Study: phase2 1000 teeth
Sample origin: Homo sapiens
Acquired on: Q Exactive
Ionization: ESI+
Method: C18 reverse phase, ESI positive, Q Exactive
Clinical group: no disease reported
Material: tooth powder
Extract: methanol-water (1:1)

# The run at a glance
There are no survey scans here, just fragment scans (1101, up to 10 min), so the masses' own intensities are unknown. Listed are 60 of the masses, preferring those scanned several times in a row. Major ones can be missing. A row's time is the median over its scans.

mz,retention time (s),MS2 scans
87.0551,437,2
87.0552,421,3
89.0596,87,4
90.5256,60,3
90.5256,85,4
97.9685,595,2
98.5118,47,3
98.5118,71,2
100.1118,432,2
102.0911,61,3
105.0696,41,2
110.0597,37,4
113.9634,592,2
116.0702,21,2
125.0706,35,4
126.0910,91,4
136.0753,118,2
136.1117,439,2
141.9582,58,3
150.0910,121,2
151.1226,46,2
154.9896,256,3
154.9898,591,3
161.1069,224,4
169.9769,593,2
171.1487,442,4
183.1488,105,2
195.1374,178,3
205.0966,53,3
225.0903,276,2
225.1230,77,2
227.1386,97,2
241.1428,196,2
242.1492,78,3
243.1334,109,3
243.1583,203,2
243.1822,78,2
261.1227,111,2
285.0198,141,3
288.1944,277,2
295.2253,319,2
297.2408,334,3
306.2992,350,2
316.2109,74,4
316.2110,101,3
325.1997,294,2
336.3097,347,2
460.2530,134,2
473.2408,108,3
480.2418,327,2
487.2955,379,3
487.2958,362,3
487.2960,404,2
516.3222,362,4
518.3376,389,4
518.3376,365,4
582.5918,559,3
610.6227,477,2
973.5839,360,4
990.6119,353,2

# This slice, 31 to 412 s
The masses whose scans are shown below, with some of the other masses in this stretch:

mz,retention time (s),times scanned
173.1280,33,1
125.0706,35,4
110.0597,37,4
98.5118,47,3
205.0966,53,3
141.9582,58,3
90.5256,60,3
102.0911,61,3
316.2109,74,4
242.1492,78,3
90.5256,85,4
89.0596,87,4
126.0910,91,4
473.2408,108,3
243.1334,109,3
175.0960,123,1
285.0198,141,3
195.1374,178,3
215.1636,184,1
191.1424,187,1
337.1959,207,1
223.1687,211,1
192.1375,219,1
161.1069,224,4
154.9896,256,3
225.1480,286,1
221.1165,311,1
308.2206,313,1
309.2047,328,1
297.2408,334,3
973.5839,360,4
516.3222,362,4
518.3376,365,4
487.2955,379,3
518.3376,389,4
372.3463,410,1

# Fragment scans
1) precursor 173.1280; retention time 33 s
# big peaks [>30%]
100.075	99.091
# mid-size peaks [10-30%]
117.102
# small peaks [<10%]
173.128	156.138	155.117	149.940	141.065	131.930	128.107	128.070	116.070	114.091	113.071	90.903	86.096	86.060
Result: [M+H]+ of C8H16N2O2; best candidate, uncertain: N-[2-(propanoylamino)ethyl]propanamide, CCC(=O)NCCNC(=O)CC. Estimated probability 0.52.
Possible structures for C8H16N2O2 [M+H]+ (probability):
  N-[2-(propanoylamino)ethyl]propanamide, CCC(=O)NCCNC(=O)CC (0.52)
  none of these (0.48)
Assigned peaks:
  m/z 99.091 C5H11N2+
  m/z 100.075 C5H10NO+
  m/z 117.102 C5H13N2O+
  m/z 128.070 C6H10NO2+
  m/z 173.128 precursor

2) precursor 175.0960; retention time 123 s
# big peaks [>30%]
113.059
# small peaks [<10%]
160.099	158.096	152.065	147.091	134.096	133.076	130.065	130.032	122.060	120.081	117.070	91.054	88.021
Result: C8H15O4+; most likely C8H14O4 as [M+H]+. No structure assigned. A better scan would help confirm this. Estimated probability 0.82.
Possible structures for C8H14O4 [M+H]+ (probability):
  2-(2-hydroxyethoxy)ethyl 2-methylprop-2-enoate, C=C(C)C(=O)OCCOCCO (0.21)
  none of these (0.79)
Assigned peaks:
  m/z 113.059 C6H9O2+

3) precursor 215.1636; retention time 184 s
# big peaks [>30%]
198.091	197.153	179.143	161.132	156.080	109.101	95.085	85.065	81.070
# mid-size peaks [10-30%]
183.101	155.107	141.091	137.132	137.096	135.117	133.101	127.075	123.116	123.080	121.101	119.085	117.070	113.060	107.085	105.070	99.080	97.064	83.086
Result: C12H23O3+; most likely C12H22O3 as [M+H]+. No structure assigned. Estimated probability 0.80.
Assigned peaks:
  m/z 81.070 C6H9+
  m/z 83.086 C6H11+
  m/z 85.065 C5H9O+
  m/z 95.085 C7H11+
  m/z 97.064 C6H9O+
  m/z 99.080 C6H11O+
  m/z 105.070 C8H9+
  m/z 107.085 C8H11+
  m/z 109.101 C8H13+
  m/z 113.060 C6H9O2+
  m/z 117.070 C9H9+
  m/z 119.085 C9H11+
  m/z 121.101 C9H13+
  m/z 123.116 C9H15+
  m/z 127.075 C7H11O2+
  m/z 133.101 C10H13+
  m/z 135.117 C10H15+
  m/z 137.096 C9H13O+
  m/z 137.132 C10H17+
  m/z 141.091 C8H13O2+
  m/z 155.107 C9H15O2+
  m/z 161.132 C12H17+
  m/z 179.143 C12H19O+
  m/z 197.153 C12H21O2+

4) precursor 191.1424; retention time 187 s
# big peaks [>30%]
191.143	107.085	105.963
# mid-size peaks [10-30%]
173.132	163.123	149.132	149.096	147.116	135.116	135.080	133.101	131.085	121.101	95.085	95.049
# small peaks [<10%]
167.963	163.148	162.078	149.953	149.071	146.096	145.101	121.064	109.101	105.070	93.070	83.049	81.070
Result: Composition C13H19O+; not identified further. Estimated probability 1.00.
Assigned peaks:
  m/z 81.070 C6H9+
  m/z 83.049 C5H7O+
  m/z 93.070 C7H9+
  m/z 95.049 C6H7O+
  m/z 95.085 C7H11+
  m/z 105.070 C8H9+
  m/z 107.085 C8H11+
  m/z 109.101 C8H13+
  m/z 121.064 C8H9O+
  m/z 121.101 C9H13+
  m/z 131.085 C10H11+
  m/z 133.101 C10H13+
  m/z 135.080 C9H11O+
  m/z 135.116 C10H15+
  m/z 145.101 C11H13+
  m/z 147.116 C11H15+
  m/z 149.096 C10H13O+
  m/z 149.132 C11H17+
  m/z 163.148 C12H19+
  m/z 173.132 C13H17+
  m/z 191.143 precursor

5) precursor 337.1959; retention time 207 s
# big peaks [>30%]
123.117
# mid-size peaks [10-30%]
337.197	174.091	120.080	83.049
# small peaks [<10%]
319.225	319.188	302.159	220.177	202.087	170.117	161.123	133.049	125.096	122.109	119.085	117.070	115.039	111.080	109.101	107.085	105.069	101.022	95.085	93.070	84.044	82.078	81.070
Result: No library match. Candidate ion formulas, none certain: C14H29N2O7+, score 0.62. If right, neutral C14H28N2O7, [M+H]+. Assuming C14H29N2O7+: fragment formulas: 302.159 C14H24NO6+, 174.091 C11H12NO+, 170.117 C9H16NO2+, 125.096 C8H13O+, 123.117 C9H15+, 120.080 C8H10N+, 115.039 C5H7O3+, 84.044 C4H6NO+, 83.049 C5H7O+, 81.070 C6H9+.

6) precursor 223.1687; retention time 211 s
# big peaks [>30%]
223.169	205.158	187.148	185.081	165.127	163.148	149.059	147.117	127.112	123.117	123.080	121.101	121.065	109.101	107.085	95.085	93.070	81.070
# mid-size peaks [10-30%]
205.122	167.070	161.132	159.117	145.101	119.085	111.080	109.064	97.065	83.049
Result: C14H23O2+; most likely C14H22O2 as [M+H]+. No structure assigned. Estimated probability 0.75.
Assigned peaks:
  m/z 81.070 C6H9+
  m/z 83.049 C5H7O+
  m/z 93.070 C7H9+
  m/z 95.085 C7H11+
  m/z 97.065 C6H9O+
  m/z 107.085 C8H11+
  m/z 109.064 C7H9O+
  m/z 109.101 C8H13+
  m/z 111.080 C7H11O+
  m/z 119.085 C9H11+
  m/z 121.065 C8H9O+
  m/z 121.101 C9H13+
  m/z 123.080 C8H11O+
  m/z 123.117 C9H15+
  m/z 127.112 C8H15O+
  m/z 145.101 C11H13+
  m/z 147.117 C11H15+
  m/z 159.117 C12H15+
  m/z 161.132 C12H17+
  m/z 163.148 C12H19+
  m/z 165.127 C11H17O+
  m/z 187.148 C14H19+
  m/z 205.158 C14H21O+
  m/z 223.169 precursor

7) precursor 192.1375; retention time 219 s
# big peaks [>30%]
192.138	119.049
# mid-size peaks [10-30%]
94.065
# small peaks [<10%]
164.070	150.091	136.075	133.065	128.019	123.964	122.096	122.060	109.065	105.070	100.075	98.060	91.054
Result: [M+H]+ of C12H17NO; best candidate, uncertain: DEET, CCN(CC)C(=O)c1cccc(C)c1. Estimated probability 0.57.
Possible structures for C12H17NO [M+H]+ (probability):
  DEET, CCN(CC)C(=O)c1cccc(C)c1 (0.57)
  none of these (0.43)
Assigned peaks:
  m/z 94.065 C6H8N+
  m/z 100.075 C5H10NO+
  m/z 119.049 C8H7O+
  m/z 192.138 precursor

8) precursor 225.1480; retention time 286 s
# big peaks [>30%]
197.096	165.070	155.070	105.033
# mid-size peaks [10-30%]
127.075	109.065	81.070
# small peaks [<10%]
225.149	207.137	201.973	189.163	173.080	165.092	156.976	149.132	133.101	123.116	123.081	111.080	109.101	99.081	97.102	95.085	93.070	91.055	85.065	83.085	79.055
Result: Composition C13H21O3+; not identified further.

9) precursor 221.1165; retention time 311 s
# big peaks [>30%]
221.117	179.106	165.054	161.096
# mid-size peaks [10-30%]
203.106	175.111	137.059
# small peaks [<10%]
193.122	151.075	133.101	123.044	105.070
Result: Composition C13H17O3+; not identified further. Estimated probability 1.00.
Assigned peaks:
  m/z 137.059 C8H9O2+
  m/z 161.096 C11H13O+
  m/z 165.054 C9H9O3+
  m/z 175.111 C12H15O+
  m/z 179.106 C11H15O2+
  m/z 193.122 C12H17O2+
  m/z 203.106 C13H15O2+
  m/z 221.117 precursor

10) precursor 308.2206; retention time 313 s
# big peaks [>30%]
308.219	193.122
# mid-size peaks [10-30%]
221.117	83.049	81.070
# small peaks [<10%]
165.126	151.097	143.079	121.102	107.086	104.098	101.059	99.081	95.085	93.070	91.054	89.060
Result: Composition C18H30NO3+; not identified further. Estimated probability 0.95.
Assigned peaks:
  m/z 81.070 C6H9+
  m/z 83.049 C5H7O+
  m/z 91.054 C7H7+
  m/z 93.070 C7H9+
  m/z 95.085 C7H11+
  m/z 99.081 C6H11O+
  m/z 101.059 C5H9O2+
  m/z 107.086 C8H11+
  m/z 121.102 C9H13+
  m/z 165.126 C11H17O+
  m/z 193.122 C12H17O2+
  m/z 221.117 C13H17O3+
  m/z 308.219 precursor

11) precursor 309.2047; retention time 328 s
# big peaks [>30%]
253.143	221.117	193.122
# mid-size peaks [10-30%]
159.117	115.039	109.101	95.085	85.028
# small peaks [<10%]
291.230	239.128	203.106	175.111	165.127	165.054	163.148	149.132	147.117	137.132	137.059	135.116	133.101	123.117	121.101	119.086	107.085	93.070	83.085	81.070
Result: C18H29O4+; most likely C18H28O4 as [M+H]+. No structure assigned. Estimated probability 0.84.
Assigned peaks:
  m/z 81.070 C6H9+
  m/z 83.085 C6H11+
  m/z 85.028 C4H5O2+
  m/z 95.085 C7H11+
  m/z 107.085 C8H11+
  m/z 109.101 C8H13+
  m/z 115.039 C5H7O3+
  m/z 121.101 C9H13+
  m/z 123.117 C9H15+
  m/z 133.101 C10H13+
  m/z 135.116 C10H15+
  m/z 137.059 C8H9O2+
  m/z 149.132 C11H17+
  m/z 159.117 C12H15+
  m/z 165.054 C9H9O3+
  m/z 175.111 C12H15O+
  m/z 193.122 C12H17O2+
  m/z 221.117 C13H17O3+
  m/z 253.143 C14H21O4+

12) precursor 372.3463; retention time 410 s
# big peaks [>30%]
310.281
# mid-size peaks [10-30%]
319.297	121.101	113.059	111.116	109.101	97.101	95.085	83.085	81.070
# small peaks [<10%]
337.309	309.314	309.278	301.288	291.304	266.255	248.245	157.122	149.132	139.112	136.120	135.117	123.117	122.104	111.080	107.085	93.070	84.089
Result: C22H46NO3+; most likely C22H42O3 as [M+NH4]+. No structure assigned. Estimated probability 0.96.
Assigned peaks:
  m/z 81.070 C6H9+
  m/z 83.085 C6H11+
  m/z 95.085 C7H11+
  m/z 97.101 C7H13+
  m/z 107.085 C8H11+
  m/z 109.101 C8H13+
  m/z 111.116 C8H15+
  m/z 113.059 C6H9O2+
  m/z 121.101 C9H13+
  m/z 123.117 C9H15+
  m/z 135.117 C10H15+
  m/z 291.304 C21H39+
  m/z 301.288 C22H37+
  m/z 309.278 C20H37O2+
  m/z 309.314 C21H41O+
  m/z 319.297 C22H39O+

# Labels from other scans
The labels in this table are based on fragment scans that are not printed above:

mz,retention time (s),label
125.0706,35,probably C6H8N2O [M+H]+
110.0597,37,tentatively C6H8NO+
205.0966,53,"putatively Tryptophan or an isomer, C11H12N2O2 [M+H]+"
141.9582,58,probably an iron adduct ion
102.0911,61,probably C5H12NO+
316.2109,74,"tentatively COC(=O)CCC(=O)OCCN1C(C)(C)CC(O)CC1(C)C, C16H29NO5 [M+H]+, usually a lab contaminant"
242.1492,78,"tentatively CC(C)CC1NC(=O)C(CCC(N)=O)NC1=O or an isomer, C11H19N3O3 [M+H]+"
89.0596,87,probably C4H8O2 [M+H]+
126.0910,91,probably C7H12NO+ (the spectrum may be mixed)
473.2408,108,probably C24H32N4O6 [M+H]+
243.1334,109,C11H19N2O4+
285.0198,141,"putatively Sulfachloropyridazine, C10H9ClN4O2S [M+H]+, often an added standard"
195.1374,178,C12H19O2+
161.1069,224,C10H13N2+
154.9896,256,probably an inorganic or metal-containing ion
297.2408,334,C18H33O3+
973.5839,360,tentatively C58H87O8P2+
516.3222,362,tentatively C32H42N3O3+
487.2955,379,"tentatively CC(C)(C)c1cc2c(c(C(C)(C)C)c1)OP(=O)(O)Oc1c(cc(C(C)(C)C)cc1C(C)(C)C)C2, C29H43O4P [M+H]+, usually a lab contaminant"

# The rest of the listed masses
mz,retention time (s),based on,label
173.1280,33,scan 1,"tentatively N-[2-(propanoylamino)ethyl]propanamide, C8H16N2O2 [M+H]+, usually a lab contaminant"
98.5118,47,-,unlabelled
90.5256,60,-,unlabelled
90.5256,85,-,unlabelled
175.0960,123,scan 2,probably C8H14O4 [M+H]+
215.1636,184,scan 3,probably C12H22O3 [M+H]+
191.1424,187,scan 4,C13H19O+
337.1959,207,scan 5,unlabelled
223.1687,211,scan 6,probably C14H22O2 [M+H]+
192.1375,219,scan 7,"tentatively DEET, C12H17NO [M+H]+"
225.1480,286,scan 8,probably C13H21O3+
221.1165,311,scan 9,C13H17O3+
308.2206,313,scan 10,C18H30NO3+
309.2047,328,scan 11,probably C18H28O4 [M+H]+
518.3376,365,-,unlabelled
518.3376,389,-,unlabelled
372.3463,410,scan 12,probably C22H42O3 [M+NH4]+